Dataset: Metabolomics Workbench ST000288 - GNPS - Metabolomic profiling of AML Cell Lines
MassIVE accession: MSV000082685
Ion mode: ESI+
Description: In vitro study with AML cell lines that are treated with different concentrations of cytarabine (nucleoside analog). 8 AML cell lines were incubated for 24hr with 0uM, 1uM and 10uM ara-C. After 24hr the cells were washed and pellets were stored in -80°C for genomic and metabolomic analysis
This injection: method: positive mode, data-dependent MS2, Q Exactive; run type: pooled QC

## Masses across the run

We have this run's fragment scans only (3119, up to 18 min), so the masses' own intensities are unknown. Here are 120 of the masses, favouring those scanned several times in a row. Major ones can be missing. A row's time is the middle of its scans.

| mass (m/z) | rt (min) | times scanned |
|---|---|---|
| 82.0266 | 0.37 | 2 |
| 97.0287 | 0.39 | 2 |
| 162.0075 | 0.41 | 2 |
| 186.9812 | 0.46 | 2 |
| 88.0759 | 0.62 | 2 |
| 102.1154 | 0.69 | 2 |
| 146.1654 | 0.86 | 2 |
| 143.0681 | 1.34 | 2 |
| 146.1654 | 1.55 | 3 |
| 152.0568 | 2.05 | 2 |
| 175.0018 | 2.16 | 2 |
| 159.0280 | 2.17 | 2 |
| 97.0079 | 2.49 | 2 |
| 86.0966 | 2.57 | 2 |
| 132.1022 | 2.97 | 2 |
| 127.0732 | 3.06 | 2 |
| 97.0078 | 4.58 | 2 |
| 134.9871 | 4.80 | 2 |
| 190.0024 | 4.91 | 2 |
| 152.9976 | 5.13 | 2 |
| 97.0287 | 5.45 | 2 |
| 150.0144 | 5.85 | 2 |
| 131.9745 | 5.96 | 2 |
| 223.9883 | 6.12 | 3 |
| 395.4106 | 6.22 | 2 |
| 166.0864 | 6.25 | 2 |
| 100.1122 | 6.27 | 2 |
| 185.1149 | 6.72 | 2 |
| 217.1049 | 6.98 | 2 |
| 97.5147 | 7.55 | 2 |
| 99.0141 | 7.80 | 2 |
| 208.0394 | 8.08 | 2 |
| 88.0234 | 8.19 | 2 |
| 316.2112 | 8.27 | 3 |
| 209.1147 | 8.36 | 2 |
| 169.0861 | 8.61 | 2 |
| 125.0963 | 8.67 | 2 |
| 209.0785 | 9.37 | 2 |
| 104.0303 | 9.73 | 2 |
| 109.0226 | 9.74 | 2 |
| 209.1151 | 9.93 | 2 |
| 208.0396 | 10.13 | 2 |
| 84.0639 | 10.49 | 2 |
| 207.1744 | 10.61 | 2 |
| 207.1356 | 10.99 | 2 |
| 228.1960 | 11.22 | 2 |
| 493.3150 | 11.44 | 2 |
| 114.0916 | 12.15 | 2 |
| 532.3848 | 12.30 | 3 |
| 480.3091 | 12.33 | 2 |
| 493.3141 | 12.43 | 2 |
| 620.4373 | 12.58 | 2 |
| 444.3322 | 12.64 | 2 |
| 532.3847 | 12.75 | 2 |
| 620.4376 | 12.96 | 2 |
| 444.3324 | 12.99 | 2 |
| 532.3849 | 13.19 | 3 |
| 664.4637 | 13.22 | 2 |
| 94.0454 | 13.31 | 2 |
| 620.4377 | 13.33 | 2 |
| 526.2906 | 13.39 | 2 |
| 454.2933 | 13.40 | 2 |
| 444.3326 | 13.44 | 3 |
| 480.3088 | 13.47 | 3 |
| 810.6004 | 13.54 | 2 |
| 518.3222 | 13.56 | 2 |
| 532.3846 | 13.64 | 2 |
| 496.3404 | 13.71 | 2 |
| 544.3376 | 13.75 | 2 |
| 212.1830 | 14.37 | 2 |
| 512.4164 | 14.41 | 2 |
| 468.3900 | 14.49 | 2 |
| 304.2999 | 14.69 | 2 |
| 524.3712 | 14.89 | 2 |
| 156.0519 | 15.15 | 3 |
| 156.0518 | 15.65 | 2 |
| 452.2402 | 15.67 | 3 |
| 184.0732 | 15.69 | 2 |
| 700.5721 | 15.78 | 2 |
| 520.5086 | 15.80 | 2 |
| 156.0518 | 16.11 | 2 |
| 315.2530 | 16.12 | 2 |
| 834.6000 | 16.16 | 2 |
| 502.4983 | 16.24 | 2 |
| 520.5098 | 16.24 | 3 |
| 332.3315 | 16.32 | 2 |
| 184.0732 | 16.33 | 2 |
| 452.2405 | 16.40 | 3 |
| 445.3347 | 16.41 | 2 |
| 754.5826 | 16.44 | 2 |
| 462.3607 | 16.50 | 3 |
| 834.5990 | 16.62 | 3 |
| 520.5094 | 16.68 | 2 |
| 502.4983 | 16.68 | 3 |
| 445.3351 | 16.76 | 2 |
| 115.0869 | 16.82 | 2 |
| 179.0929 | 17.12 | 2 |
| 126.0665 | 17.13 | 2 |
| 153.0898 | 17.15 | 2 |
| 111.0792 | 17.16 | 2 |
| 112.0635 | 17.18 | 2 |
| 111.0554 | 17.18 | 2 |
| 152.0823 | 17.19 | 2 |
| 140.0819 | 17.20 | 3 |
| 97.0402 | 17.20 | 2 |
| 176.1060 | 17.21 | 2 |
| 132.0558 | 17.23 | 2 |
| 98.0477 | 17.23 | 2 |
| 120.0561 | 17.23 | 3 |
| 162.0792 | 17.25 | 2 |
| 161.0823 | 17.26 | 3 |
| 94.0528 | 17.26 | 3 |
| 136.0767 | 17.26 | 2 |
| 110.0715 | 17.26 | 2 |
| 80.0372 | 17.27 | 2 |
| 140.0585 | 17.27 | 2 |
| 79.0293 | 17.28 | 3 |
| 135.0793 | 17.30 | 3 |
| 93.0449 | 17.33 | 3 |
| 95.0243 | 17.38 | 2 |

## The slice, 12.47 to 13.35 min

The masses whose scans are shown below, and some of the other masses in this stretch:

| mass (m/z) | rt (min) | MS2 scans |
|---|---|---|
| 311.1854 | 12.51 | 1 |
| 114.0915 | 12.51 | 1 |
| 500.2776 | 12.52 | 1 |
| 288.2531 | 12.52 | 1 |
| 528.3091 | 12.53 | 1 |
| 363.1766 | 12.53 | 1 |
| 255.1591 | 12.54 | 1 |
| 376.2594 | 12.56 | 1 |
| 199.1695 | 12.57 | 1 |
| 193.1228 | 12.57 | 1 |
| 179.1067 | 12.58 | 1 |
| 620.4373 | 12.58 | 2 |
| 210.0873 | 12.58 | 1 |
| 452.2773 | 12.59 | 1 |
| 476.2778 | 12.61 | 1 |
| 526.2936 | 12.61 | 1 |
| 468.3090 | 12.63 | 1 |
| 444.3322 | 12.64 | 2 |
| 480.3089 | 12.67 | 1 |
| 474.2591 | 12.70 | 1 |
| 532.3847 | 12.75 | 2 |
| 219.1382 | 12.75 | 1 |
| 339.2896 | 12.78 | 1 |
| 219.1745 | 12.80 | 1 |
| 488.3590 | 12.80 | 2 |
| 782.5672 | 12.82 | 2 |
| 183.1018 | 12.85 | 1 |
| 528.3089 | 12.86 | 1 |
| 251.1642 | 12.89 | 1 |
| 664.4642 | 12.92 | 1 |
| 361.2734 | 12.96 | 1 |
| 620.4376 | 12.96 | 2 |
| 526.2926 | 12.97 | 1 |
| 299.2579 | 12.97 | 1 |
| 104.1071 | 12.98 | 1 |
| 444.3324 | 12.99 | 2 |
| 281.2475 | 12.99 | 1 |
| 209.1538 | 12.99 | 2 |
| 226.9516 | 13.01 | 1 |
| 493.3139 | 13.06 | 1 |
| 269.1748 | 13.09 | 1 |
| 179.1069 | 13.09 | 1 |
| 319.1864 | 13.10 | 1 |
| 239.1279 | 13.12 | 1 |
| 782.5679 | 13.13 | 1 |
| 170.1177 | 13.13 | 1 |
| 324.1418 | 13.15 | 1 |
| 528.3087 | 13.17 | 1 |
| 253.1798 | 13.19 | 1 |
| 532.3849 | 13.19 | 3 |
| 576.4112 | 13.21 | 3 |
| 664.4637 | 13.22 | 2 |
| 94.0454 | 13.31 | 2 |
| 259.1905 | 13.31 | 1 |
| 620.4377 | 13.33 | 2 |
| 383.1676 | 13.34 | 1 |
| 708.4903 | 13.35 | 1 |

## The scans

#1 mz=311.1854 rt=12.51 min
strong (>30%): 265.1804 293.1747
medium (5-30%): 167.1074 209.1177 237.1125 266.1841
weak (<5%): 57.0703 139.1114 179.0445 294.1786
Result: Likely formula C17H26O5 ([M+H]+, ion C17H27O5+). Confidence 0.84.
Assigned peaks: 167.1074: C10H15O2+ loss of C7H12O3 | 209.1177: C12H17O3+ loss of C5H10O2 | 237.1125: C13H17O4+ loss of C4H10O | 265.1804: C16H25O3+ loss of CH2O2 | 293.1747: C17H25O4+ loss of H2O

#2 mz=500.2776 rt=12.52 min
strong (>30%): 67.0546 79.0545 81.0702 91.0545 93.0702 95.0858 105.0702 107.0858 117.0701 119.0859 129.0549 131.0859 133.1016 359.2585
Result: Fragments are those of a lysophosphatidylethanolamine. Mass fits LPE 20:5, C25H42NO7P, as [M+H]+.
Assigned peaks: 67.0546: C5H7+ | 79.0545: C6H7+ | 81.0702: C6H9+ | 91.0545: C7H7+ | 93.0702: C7H9+ | 95.0858: C7H11+ | 105.0702: C8H9+ | 107.0858: C8H11+ | 117.0701: C9H9+ | 119.0859: C9H11+ | 129.0549: C6H9O3+ | 131.0859: C10H11+ | 133.1016: C10H13+ | 359.2585: C23H35O3+ loss of C2H8NO4P

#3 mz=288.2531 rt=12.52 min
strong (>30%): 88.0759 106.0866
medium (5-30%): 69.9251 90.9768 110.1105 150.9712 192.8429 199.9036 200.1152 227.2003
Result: [M+H]+ of C16H33NO3: Lauryl diethanolamide, CCCCCCCCCCCC(=O)N(CCO)CCO, or an isomer much like it. Confidence 0.96. Likely class: Fatty Acyls.
Assigned peaks: 88.0759: C4H10NO+ | 106.0866: C4H12NO2+ loss of C12H22O | 227.2003: C14H27O2+ loss of C2H7NO
Candidates for C16H33NO3 [M+H]+, with the chance of each: Lauryl diethanolamide, CCCCCCCCCCCC(=O)N(CCO)CCO (0.15) | something else (0.85)

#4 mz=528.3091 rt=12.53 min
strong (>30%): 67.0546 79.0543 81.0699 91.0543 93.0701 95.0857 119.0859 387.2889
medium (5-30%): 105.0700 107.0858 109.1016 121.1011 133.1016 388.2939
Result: lysophosphatidylethanolamine; LPE 22:5; C27H46NO7P; [M+H]+. The chain is known only by its carbons and double bonds.
Assigned peaks: 67.0546: C5H7+ | 79.0543: C6H7+ | 81.0699: C6H9+ | 91.0543: C7H7+ | 93.0701: C7H9+ | 95.0857: C7H11+ | 105.0700: C8H9+ | 107.0858: C8H11+ | 109.1016: C8H13+ | 119.0859: C9H11+ | 121.1011: C9H13+ | 133.1016: C10H13+ | 387.2889: C25H39O3+ loss of C2H8NO4P

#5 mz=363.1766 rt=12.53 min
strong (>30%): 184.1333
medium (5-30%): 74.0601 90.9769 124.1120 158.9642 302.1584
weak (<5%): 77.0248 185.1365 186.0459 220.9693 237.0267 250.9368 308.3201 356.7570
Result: Tentative formulas, best first: C15H27N2O8+ 0.16.

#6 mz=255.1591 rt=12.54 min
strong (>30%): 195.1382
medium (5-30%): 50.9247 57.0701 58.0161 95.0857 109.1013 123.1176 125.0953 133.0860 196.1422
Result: Tentative composition C14H23O4+. Confidence 0.83.
Assigned peaks: 57.0701: C4H9+ loss of C10H14O4 | 95.0857: C7H11+ loss of C7H12O4 | 109.1013: C8H13+ loss of C6H10O4 | 123.1176: C9H15+ loss of C5H8O4 | 195.1382: C12H19O2+ loss of C2H4O2

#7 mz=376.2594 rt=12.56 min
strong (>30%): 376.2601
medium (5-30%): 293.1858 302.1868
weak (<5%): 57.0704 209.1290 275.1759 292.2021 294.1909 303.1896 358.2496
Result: Likely CC(C)(C)C(=O)Nc1cc(NC(=O)C(C)(C)C)cc(NC(=O)C(C)(C)C)c1 (C21H33N3O3, [M+H]+). Confidence 0.76.
Assigned peaks: 57.0704: C4H9+ (piece *C(C)(C)C) | 209.1290: C11H17N2O2+ loss of C10H17NO | 275.1759: C16H23N2O2+ (piece *c1cc(NC(=O)C(C)(C)C)cc(NC(=O)C(C)(C)C)c1) | 292.2021: C16H26N3O2+ (piece *Nc1cc(NC(=O)C(C)(C)C)cc(NC(=O)C(C)(C)C)c1) | 293.1858: C16H25N2O3+ loss of C5H9N | 302.1868: C17H24N3O2+ loss of C4H10O | 358.2496: C21H32N3O2+ loss of H2O | 376.2601: C21H34N3O3+ precursor
Candidates for C21H33N3O3 [M+H]+, with the chance of each: CC(C)(C)C(=O)Nc1cc(NC(=O)C(C)(C)C)cc(NC(=O)C(C)(C)C)c1 (0.76) | something else (0.24)

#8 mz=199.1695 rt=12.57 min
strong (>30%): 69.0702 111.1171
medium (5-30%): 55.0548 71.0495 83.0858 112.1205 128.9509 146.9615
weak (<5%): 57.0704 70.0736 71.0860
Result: Ion formula C12H23O2+; adduct and structure open. Confidence 1.00.
Assigned peaks: 55.0548: C4H7+ loss of C8H16O2 | 57.0704: C4H9+ loss of C8H14O2 | 69.0702: C5H9+ loss of C7H14O2 | 71.0495: C4H7O+ loss of C8H16O | 83.0858: C6H11+ loss of C6H12O2 | 111.1171: C8H15+ loss of C4H8O2
Candidates for C12H24O3 [M+H-H2O]+, with the chance of each: CC(C)C(=O)OCC(C)(C)C(O)C(C)C (0.16) | something else (0.84)

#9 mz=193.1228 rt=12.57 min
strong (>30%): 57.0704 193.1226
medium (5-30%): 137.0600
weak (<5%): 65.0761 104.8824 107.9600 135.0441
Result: Likely formula C12H16O2 ([M+H]+, ion C12H17O2+). Confidence 0.95.
Assigned peaks: 57.0704: C4H9+ loss of C8H8O2 | 135.0441: C8H7O2+ loss of C4H10 | 137.0600: C8H9O2+ loss of C4H8 | 193.1226: C12H17O2+ precursor
Candidates for C12H16O2 [M+H]+, with the chance of each: 3-tert-butyl-4-methoxybenzaldehyde, COc1ccc(C=O)cc1C(C)(C)C (0.10) | 5-tert-butyl-2-methoxybenzaldehyde, COc1ccc(C(C)(C)C)cc1C=O (0.05) | something else (0.85)

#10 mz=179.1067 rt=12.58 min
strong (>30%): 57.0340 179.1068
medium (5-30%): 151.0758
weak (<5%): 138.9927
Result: Likely formula C11H14O2 ([M+H]+, ion C11H15O2+). Confidence 0.96.
Assigned peaks: 57.0340: C3H5O+ loss of C8H10O | 151.0758: C9H11O2+ loss of C2H4 | 179.1068: C11H15O2+ precursor
Candidates for C11H14O2 [M+H]+, with the chance of each: 1-(4-ethoxyphenyl)propan-1-one, CCOc1ccc(C(=O)CC)cc1 (0.19) | 5-phenylvaleric acid, O=C(O)CCCCc1ccccc1 (0.05) | something else (0.76)

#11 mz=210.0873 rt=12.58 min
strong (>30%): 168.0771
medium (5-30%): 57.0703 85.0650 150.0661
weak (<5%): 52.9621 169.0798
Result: Ion formula C9H12N3O3+; adduct and structure open. Confidence 0.99.
Assigned peaks: 57.0703: C4H9+ loss of C5H3N3O3 | 85.0650: C5H9O+ loss of C4H3N3O2 | 150.0661: C7H8N3O+ loss of C2H4O2 | 168.0771: C7H10N3O2+ loss of C2H2O

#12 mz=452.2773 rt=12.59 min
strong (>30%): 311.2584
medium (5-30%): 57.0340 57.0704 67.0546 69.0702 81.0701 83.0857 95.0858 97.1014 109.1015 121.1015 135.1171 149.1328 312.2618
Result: [M+H]+ of LPE 16:1, C21H42NO7P (rule-based lipid annotation).
Assigned peaks: 57.0340: C3H5O+ | 57.0704: C4H9+ | 67.0546: C5H7+ | 69.0702: C5H9+ | 81.0701: C6H9+ | 83.0857: C6H11+ | 95.0858: C7H11+ | 97.1014: C7H13+ | 109.1015: C8H13+ | 121.1015: C9H13+ | 135.1171: C10H15+ | 149.1328: C11H17+ | 311.2584: C19H35O3+ loss of C2H8NO4P

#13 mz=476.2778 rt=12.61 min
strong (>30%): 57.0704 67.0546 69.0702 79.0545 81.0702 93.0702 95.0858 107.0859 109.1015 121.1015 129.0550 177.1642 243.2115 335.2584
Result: Fragments are those of a lysophosphatidylethanolamine. Mass fits LPE 18:3, C23H42NO7P, as [M+H]+. The chain is known only by its carbons and double bonds.
Assigned peaks: 57.0704: C4H9+ | 67.0546: C5H7+ | 69.0702: C5H9+ | 79.0545: C6H7+ | 81.0702: C6H9+ | 93.0702: C7H9+ | 95.0858: C7H11+ | 107.0859: C8H11+ | 109.1015: C8H13+ | 121.1015: C9H13+ | 129.0550: C6H9O3+ | 177.1642: C13H21+ | 243.2115: C18H27+ | 335.2584: C21H35O3+ loss of C2H8NO4P

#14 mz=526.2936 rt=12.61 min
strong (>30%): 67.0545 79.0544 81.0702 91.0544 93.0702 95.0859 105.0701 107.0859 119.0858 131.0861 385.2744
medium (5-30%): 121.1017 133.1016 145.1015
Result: lysophosphatidylethanolamine; LPE 22:6; C27H44NO7P; [M+H]+.
Assigned peaks: 67.0545: C5H7+ | 79.0544: C6H7+ | 81.0702: C6H9+ | 91.0544: C7H7+ | 93.0702: C7H9+ | 95.0859: C7H11+ | 105.0701: C8H9+ | 107.0859: C8H11+ | 119.0858: C9H11+ | 121.1017: C9H13+ | 131.0861: C10H11+ | 133.1016: C10H13+ | 145.1015: C11H13+ | 385.2744: C25H37O3+ loss of C2H8NO4P

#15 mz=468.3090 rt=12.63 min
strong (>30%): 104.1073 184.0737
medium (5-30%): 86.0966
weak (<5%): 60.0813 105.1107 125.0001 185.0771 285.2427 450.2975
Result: [M+H]+ of LPC 14:0, C22H46NO7P (rule-based lipid annotation). The spectrum gives chain length, not branching or attachment site.
Assigned peaks: 86.0966: C5H12N+ | 104.1073: C5H14NO+ | 184.0737: C5H15NO4P+ | 285.2427: C17H33O3+ loss of C5H14NO4P

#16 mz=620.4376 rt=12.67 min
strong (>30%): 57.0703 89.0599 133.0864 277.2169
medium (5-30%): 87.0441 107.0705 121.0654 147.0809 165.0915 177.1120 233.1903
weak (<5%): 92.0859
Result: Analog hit: Nonoxynol-9 | CCCCCCCCCc1ccc(OCCOCCOCCOCCOCCOCCOCCOCCOCCO)cc1 | [M+NH4]+ | delta -14.0157 | -CH2. (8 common, 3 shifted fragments) Likely C32H58O10, observed as [M+NH4]+. Reads as one CH2 fewer (demethylated form or lower homolog). The scaffold is a hypothesis.
Assigned peaks: 57.0703: C4H9+ | 87.0441: C4H7O2+ | 89.0599: C4H9O2+ | 107.0705: C4H11O3+ | 121.0654: C8H9O+ | 133.0864: C6H13O3+ | 147.0809: C10H11O+ | 165.0915: C10H13O2+ | 177.1120: C8H17O4+ | 233.1903: C16H25O+ | 277.2169: C18H29O2+

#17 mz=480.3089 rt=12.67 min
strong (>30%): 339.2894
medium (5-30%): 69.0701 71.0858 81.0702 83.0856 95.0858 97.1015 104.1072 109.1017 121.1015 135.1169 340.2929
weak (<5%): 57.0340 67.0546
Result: [M+H]+ of LPE 18:1, C23H46NO7P (rule-based lipid annotation). Double-bond position and branching are not determined.
Assigned peaks: 57.0340: C3H5O+ | 67.0546: C5H7+ | 69.0701: C5H9+ | 71.0858: C5H11+ | 81.0702: C6H9+ | 83.0856: C6H11+ | 95.0858: C7H11+ | 97.1015: C7H13+ | 109.1017: C8H13+ | 121.1015: C9H13+ | 135.1169: C10H15+ | 339.2894: C21H39O3+ loss of C2H8NO4P

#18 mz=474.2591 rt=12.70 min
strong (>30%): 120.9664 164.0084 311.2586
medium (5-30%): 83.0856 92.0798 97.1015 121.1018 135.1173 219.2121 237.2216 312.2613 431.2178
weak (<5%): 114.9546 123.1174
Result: Ion formula C21H42NNaO7P+; adduct and structure open. Confidence 1.00. Likely class: Glycerophospholipids.
Assigned peaks: 83.0856: C6H11+ | 97.1015: C7H13+ | 121.1018: C9H13+ | 123.1174: C9H15+ | 135.1173: C10H15+ | 164.0084: C2H8NNaO4P+ | 219.2121: C16H27+ | 237.2216: C16H29O+ | 311.2586: C19H35O3+ loss of C2H7NNaO4P | 431.2178: C19H37NaO7P+ loss of C2H5N

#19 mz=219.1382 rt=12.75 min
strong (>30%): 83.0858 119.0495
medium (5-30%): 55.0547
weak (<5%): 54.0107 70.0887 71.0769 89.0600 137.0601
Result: Ion formula C14H19O2+; adduct and structure open. Confidence 1.00.
Assigned peaks: 55.0547: C4H7+ loss of C10H12O2 | 83.0858: C6H11+ loss of C8H8O2 | 119.0495: C8H7O+ loss of C6H12O | 137.0601: C8H9O2+ loss of C6H10

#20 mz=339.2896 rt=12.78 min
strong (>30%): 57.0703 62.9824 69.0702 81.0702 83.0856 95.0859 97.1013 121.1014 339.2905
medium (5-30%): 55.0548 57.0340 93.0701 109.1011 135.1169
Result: Ion formula C21H39O3+; adduct and structure open. Confidence 1.00. Likely class: Glycerolipids.
Assigned peaks: 55.0548: C4H7+ | 57.0340: C3H5O+ | 57.0703: C4H9+ | 69.0702: C5H9+ | 81.0702: C6H9+ | 83.0856: C6H11+ | 93.0701: C7H9+ | 95.0859: C7H11+ | 97.1013: C7H13+ | 109.1011: C8H13+ | 121.1014: C9H13+ | 135.1169: C10H15+ | 339.2905: C21H39O3+ precursor

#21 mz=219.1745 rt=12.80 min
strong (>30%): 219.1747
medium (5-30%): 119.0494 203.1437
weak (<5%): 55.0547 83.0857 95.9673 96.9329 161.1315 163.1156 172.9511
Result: Likely formula C15H22O ([M+H]+, ion C15H23O+). Confidence 0.95.
Assigned peaks: 55.0547: C4H7+ loss of C11H16O | 83.0857: C6H11+ loss of C9H12O | 119.0494: C8H7O+ loss of C7H16 | 203.1437: C14H19O+ loss of CH4 | 219.1747: C15H23O+ precursor

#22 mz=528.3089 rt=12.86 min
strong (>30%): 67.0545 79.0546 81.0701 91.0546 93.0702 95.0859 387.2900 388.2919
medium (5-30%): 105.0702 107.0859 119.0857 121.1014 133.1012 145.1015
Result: LPE 22:5, C27H46NO7P, [M+H]+; lysophosphatidylethanolamine by its class-specific fragments. The chain is known only by its carbons and double bonds.
Assigned peaks: 67.0545: C5H7+ | 79.0546: C6H7+ | 81.0701: C6H9+ | 91.0546: C7H7+ | 93.0702: C7H9+ | 95.0859: C7H11+ | 105.0702: C8H9+ | 107.0859: C8H11+ | 119.0857: C9H11+ | 121.1014: C9H13+ | 133.1012: C10H13+ | 145.1015: C11H13+ | 387.2900: C25H39O3+ loss of C2H8NO4P

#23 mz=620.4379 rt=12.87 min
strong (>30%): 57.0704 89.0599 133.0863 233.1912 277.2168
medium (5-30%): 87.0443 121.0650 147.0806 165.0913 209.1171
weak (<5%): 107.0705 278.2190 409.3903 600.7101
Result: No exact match. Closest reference: Nonoxynol-9, CCCCCCCCCc1ccc(OCCOCCOCCOCCOCCOCCOCCOCCOCCO)cc1 ([M+NH4]+ 634.4525), shifted by -14.0157 (-CH2). (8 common, 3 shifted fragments) Likely C32H58O10, observed as [M+NH4]+. The scaffold is a hypothesis.
Assigned peaks: 57.0704: C4H9+ | 87.0443: C4H7O2+ | 89.0599: C4H9O2+ | 107.0705: C4H11O3+ | 121.0650: C8H9O+ | 133.0863: C6H13O3+ | 147.0806: C10H11O+ | 165.0913: C10H13O2+ | 209.1171: C12H17O3+ | 233.1912: C16H25O+ | 277.2168: C18H29O2+

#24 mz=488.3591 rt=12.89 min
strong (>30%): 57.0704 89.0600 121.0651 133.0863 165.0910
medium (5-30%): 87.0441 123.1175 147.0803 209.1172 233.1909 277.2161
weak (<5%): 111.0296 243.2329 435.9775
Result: Likely CC(C)(C)CC(C)(C)c1ccc(OCCOCCOCCOCCOCCOCCO)cc1 (C26H46O7, [M+NH4]+). Confidence 0.77. Likely class: Benzene and substituted derivatives.
Assigned peaks: 57.0704: C4H9+ (piece *C(C)(C)C) | 87.0441: C4H7O2+ | 121.0651: C8H9O+ | 123.1175: C9H15+ | 147.0803: C10H11O+ | 165.0910: C10H13O2+ | 209.1172: C12H17O3+ | 233.1909: C16H25O+ (piece *CCOc1ccc(C(C)(C)CC(C)(C)C)cc1)
Candidates for C26H46O7 [M+NH4]+, with the chance of each: CC(C)(C)CC(C)(C)c1ccc(OCCOCCOCCOCCOCCOCCO)cc1 (0.77) | something else (0.23)

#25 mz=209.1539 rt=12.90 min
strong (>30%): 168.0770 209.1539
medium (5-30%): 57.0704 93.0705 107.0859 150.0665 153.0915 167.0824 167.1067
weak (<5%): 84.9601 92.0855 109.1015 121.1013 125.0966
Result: Ion formula C13H21O2+; adduct and structure open. This scan alone may not settle the call.

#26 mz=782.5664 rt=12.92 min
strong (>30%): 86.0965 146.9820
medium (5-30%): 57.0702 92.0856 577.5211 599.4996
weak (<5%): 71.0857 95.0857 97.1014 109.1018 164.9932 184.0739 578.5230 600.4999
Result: Lipid PC 34:1 (C42H82NO8P, [M+Na]+); chains and positions are not fixed. Confidence 0.92.
Assigned peaks: 57.0702: C4H9+ | 86.0965: C5H12N+ | 146.9820: C2H5NaO4P+ | 577.5211: C37H69O4+

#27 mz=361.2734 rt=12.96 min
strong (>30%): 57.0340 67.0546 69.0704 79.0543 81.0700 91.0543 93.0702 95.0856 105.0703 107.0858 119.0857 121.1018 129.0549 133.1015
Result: Ion formula C23H37O3+; adduct and structure open. Confidence 1.00.
Assigned peaks: 57.0340: C3H5O+ | 67.0546: C5H7+ | 69.0704: C5H9+ | 79.0543: C6H7+ | 81.0700: C6H9+ | 91.0543: C7H7+ | 93.0702: C7H9+ | 95.0856: C7H11+ | 105.0703: C8H9+ | 107.0858: C8H11+ | 119.0857: C9H11+ | 121.1018: C9H13+ | 129.0549: C6H9O3+ | 133.1015: C10H13+

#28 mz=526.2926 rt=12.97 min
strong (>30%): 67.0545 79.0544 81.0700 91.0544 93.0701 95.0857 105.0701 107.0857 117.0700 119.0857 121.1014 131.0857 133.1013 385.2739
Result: lysophosphatidylethanolamine; LPE 22:6; C27H44NO7P; [M+H]+. The chain is known only by its carbons and double bonds.
Assigned peaks: 67.0545: C5H7+ | 79.0544: C6H7+ | 81.0700: C6H9+ | 91.0544: C7H7+ | 93.0701: C7H9+ | 95.0857: C7H11+ | 105.0701: C8H9+ | 107.0857: C8H11+ | 117.0700: C9H9+ | 119.0857: C9H11+ | 121.1014: C9H13+ | 131.0857: C10H11+ | 133.1013: C10H13+ | 385.2739: C25H37O3+ loss of C2H8NO4P

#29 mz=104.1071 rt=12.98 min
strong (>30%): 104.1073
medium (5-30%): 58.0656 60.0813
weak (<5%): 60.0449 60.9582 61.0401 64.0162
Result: Ion formula C5H14NO+; adduct and structure open. Confidence 0.98. Likely class: Organonitrogen compounds. May be an in-source fragment.
Assigned peaks: 58.0656: C3H8N+ loss of C2H6O | 60.0449: C2H6NO+ loss of C3H8 | 60.0813: C3H10N+ loss of C2H4O | 104.1073: C5H14NO+ precursor

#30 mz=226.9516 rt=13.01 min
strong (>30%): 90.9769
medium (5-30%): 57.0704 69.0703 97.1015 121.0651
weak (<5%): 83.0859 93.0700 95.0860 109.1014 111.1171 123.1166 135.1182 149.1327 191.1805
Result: Unknown.

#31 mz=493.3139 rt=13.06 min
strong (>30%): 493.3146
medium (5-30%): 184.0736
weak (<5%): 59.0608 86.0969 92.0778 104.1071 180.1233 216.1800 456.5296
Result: No annotation.

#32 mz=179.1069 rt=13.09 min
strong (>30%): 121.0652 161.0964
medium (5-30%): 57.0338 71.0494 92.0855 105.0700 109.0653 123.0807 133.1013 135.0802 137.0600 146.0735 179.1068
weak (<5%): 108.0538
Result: Likely formula C11H14O2 ([M+H]+, ion C11H15O2+). Confidence 0.78.
Assigned peaks: 57.0338: C3H5O+ loss of C8H10O | 71.0494: C4H7O+ loss of C7H8O | 105.0700: C8H9+ loss of C3H6O2 | 109.0653: C7H9O+ loss of C4H6O | 121.0652: C8H9O+ loss of C3H6O | 123.0807: C8H11O+ loss of C3H4O | 133.1013: C10H13+ loss of CH2O2 | 135.0802: C9H11O+ loss of C2H4O | 137.0600: C8H9O2+ loss of C3H6 | 161.0964: C11H13O+ loss of H2O | 179.1068: C11H15O2+ precursor

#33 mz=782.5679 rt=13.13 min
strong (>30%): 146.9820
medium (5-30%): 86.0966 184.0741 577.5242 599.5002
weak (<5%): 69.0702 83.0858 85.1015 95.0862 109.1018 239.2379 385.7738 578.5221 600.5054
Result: Lipid PC 34:1 (C42H82NO8P, [M+Na]+); chains and positions are not fixed. Confidence 0.92.
Assigned peaks: 83.0858: C6H11+ | 86.0966: C5H12N+ | 146.9820: C2H5NaO4P+ | 577.5242: C40H67NO+• | 599.5002: C37H68NaO4+ loss of C5H14NO4P

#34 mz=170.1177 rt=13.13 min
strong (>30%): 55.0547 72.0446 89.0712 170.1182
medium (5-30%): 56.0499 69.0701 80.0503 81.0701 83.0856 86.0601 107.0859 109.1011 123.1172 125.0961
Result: Ion formula C9H16NO2+; adduct and structure open. Confidence 0.98.
Assigned peaks: 55.0547: C4H7+ loss of C5H9NO2 | 56.0499: C3H6N+ loss of C6H10O2 | 69.0701: C5H9+ loss of C4H7NO2 | 72.0446: C3H6NO+ loss of C6H10O | 80.0503: C5H6N+ loss of C4H10O2 | 81.0701: C6H9+ loss of C3H7NO2 | 83.0856: C6H11+ loss of C3H5NO2 | 86.0601: C4H8NO+ loss of C5H8O | 107.0859: C8H11+ loss of CH5NO2 | 109.1011: C8H13+ loss of CH3NO2 | 125.0961: C8H13O+ loss of CH3NO | 170.1182: C9H16NO2+ precursor

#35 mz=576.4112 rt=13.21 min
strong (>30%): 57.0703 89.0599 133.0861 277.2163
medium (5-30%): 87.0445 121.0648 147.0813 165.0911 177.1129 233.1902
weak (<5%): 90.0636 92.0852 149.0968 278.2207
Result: Tentatively Anapoe-X-114, CC(C)(C)CC(C)(C)c1ccc(OCCOCCOCCOCCOCCOCCOCCOCCO)cc1 (C30H54O9, [M+NH4]+). Confidence 0.52.
Assigned peaks: 57.0703: C4H9+ | 87.0445: C4H7O2+ | 89.0599: C4H9O2+ | 121.0648: C8H9O+ | 133.0861: C6H13O3+ | 147.0813: C10H11O+ | 165.0911: C10H13O2+ | 177.1129: C8H17O4+ | 233.1902: C16H25O+ | 277.2163: C18H29O2+
Candidates for C30H54O9 [M+NH4]+, with the chance of each: Anapoe-X-114, CC(C)(C)CC(C)(C)c1ccc(OCCOCCOCCOCCOCCOCCOCCOCCO)cc1 (0.52) | CCCCCCCCc1ccc(OCCOCCOCCOCCOCCOCCOCCOCCO)cc1 (0.11) | something else (0.37)

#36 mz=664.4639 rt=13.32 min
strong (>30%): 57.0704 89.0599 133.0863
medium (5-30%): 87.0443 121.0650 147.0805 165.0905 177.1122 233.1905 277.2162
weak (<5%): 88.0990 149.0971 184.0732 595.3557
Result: Likely formula C34H62O11 ([M+NH4]+, ion C34H66NO11+). Confidence 0.97.
Assigned peaks: 57.0704: C4H9+ | 87.0443: C4H7O2+ | 89.0599: C4H9O2+ | 121.0650: C8H9O+ | 133.0863: C6H13O3+ | 147.0805: C10H11O+ | 165.0905: C10H13O2+ | 177.1122: C8H17O4+ | 233.1905: C16H25O+ | 277.2162: C18H29O2+
Candidates for C34H62O11 [M+NH4]+, with the chance of each: Oxtoxynol-10, CC(C)(C)CC(C)(C)c1ccc(OCCOCCOCCOCCOCCOCCOCCOCCOCCOCCO)cc1 (0.48) | CCCCCCCCc1ccc(OCCOCCOCCOCCOCCOCCOCCOCCOCCOCCO)cc1 (0.10) | something else (0.42)

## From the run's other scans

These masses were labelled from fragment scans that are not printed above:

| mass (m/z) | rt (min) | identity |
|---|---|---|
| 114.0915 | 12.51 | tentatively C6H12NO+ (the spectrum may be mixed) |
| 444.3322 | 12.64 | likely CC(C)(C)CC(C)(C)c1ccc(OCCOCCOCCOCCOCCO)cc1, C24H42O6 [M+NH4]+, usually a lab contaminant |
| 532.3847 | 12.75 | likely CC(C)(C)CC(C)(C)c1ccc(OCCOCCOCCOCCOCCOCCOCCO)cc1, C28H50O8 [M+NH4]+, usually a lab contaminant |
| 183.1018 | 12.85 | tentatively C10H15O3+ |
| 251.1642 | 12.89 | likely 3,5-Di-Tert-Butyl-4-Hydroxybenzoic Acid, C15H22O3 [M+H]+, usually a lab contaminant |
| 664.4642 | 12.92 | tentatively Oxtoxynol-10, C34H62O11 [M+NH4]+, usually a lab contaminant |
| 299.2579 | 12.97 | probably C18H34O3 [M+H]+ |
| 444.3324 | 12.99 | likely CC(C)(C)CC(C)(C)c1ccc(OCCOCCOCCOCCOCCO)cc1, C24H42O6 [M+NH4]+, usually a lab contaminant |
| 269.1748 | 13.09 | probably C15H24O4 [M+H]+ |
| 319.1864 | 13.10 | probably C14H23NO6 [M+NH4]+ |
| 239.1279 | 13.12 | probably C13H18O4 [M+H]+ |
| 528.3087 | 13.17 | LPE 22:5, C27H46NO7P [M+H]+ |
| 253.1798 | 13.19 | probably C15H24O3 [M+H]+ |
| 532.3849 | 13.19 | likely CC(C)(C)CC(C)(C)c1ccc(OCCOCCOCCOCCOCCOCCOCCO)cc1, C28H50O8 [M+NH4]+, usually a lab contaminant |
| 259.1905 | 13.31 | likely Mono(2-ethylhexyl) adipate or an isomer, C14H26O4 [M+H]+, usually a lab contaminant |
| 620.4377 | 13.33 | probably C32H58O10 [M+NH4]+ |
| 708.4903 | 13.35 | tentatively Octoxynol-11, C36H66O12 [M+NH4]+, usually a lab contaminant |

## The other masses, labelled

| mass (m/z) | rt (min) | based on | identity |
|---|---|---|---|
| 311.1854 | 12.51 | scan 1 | probably C17H26O5 [M+H]+ |
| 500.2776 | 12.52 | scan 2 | LPE 20:5, C25H42NO7P [M+H]+ |
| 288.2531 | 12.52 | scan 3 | Lauryl diethanolamide or an isomer, C16H33NO3 [M+H]+, usually a lab contaminant |
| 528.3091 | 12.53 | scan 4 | LPE 22:5, C27H46NO7P [M+H]+ |
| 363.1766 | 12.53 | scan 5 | unlabelled |
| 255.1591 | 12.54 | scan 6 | tentatively C14H23O4+ |
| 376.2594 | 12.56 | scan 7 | likely CC(C)(C)C(=O)Nc1cc(NC(=O)C(C)(C)C)cc(NC(=O)C(C)(C)C)c1, C21H33N3O3 [M+H]+, usually a lab contaminant |
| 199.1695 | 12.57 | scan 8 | C12H23O2+ |
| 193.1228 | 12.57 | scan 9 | probably C12H16O2 [M+H]+ |
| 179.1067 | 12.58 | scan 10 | probably C11H14O2 [M+H]+ |
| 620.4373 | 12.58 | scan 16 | probably C32H58O10 [M+NH4]+ |
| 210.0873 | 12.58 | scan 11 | C9H12N3O3+ |
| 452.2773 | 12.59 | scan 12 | LPE 16:1, C21H42NO7P [M+H]+ |
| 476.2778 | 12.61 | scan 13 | LPE 18:3, C23H42NO7P [M+H]+ |
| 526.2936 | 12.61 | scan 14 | LPE 22:6, C27H44NO7P [M+H]+ |
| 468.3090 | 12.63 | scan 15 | LPC 14:0, C22H46NO7P [M+H]+ |
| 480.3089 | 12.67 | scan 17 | LPE 18:1, C23H46NO7P [M+H]+ |
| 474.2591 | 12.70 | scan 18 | C21H42NNaO7P+ |
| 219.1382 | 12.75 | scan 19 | C14H19O2+ |
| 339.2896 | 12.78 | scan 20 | C21H39O3+ |
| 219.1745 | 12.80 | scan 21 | probably C15H22O [M+H]+ |
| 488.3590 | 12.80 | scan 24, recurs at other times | likely CC(C)(C)CC(C)(C)c1ccc(OCCOCCOCCOCCOCCOCCO)cc1, C26H46O7 [M+NH4]+, usually a lab contaminant (perhaps background, or a peak's tail) |
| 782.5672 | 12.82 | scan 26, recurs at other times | PC 34:1, C42H82NO8P [M+Na]+ (perhaps background, or a peak's tail) |
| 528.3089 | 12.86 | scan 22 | LPE 22:5, C27H46NO7P [M+H]+ |
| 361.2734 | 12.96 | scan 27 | C23H37O3+ |
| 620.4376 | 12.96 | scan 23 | probably C32H58O10 [M+NH4]+ |
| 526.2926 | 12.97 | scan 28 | LPE 22:6, C27H44NO7P [M+H]+ |
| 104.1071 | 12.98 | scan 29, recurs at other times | C5H14NO+ (perhaps background, or a peak's tail) |
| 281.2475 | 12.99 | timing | probably [M+H-H2O]+ of the molecule that gives 299.2579 (C18H34O3) |
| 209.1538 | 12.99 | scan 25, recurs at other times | probably C13H21O2+ (perhaps background, or a peak's tail) |
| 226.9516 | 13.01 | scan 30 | unlabelled |
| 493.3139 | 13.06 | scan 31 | unlabelled |
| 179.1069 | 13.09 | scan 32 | probably C11H14O2 [M+H]+ |
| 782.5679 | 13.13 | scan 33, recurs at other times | PC 34:1, C42H82NO8P [M+Na]+ (perhaps background, or a peak's tail) |
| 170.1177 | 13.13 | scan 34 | C9H16NO2+ |
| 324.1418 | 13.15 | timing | probably [M+Na]+ of the molecule that gives 319.1864 (C14H23NO6) |
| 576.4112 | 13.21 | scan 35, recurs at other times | tentatively Anapoe-X-114, C30H54O9 [M+NH4]+, usually a lab contaminant (perhaps background, or a peak's tail) |
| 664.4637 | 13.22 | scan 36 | probably C34H62O11 [M+NH4]+ |
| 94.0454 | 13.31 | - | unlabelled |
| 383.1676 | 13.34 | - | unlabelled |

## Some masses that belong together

- At 12.97 min, 2 masses probably come from one molecule, C18H34O3: 299.2579 [M+H]+ and 281.2475 [M+H-H2O]+.
- At 13.10 min, 2 masses probably come from one molecule, C14H23NO6: 319.1864 [M+NH4]+ and 324.1418 [M+Na]+.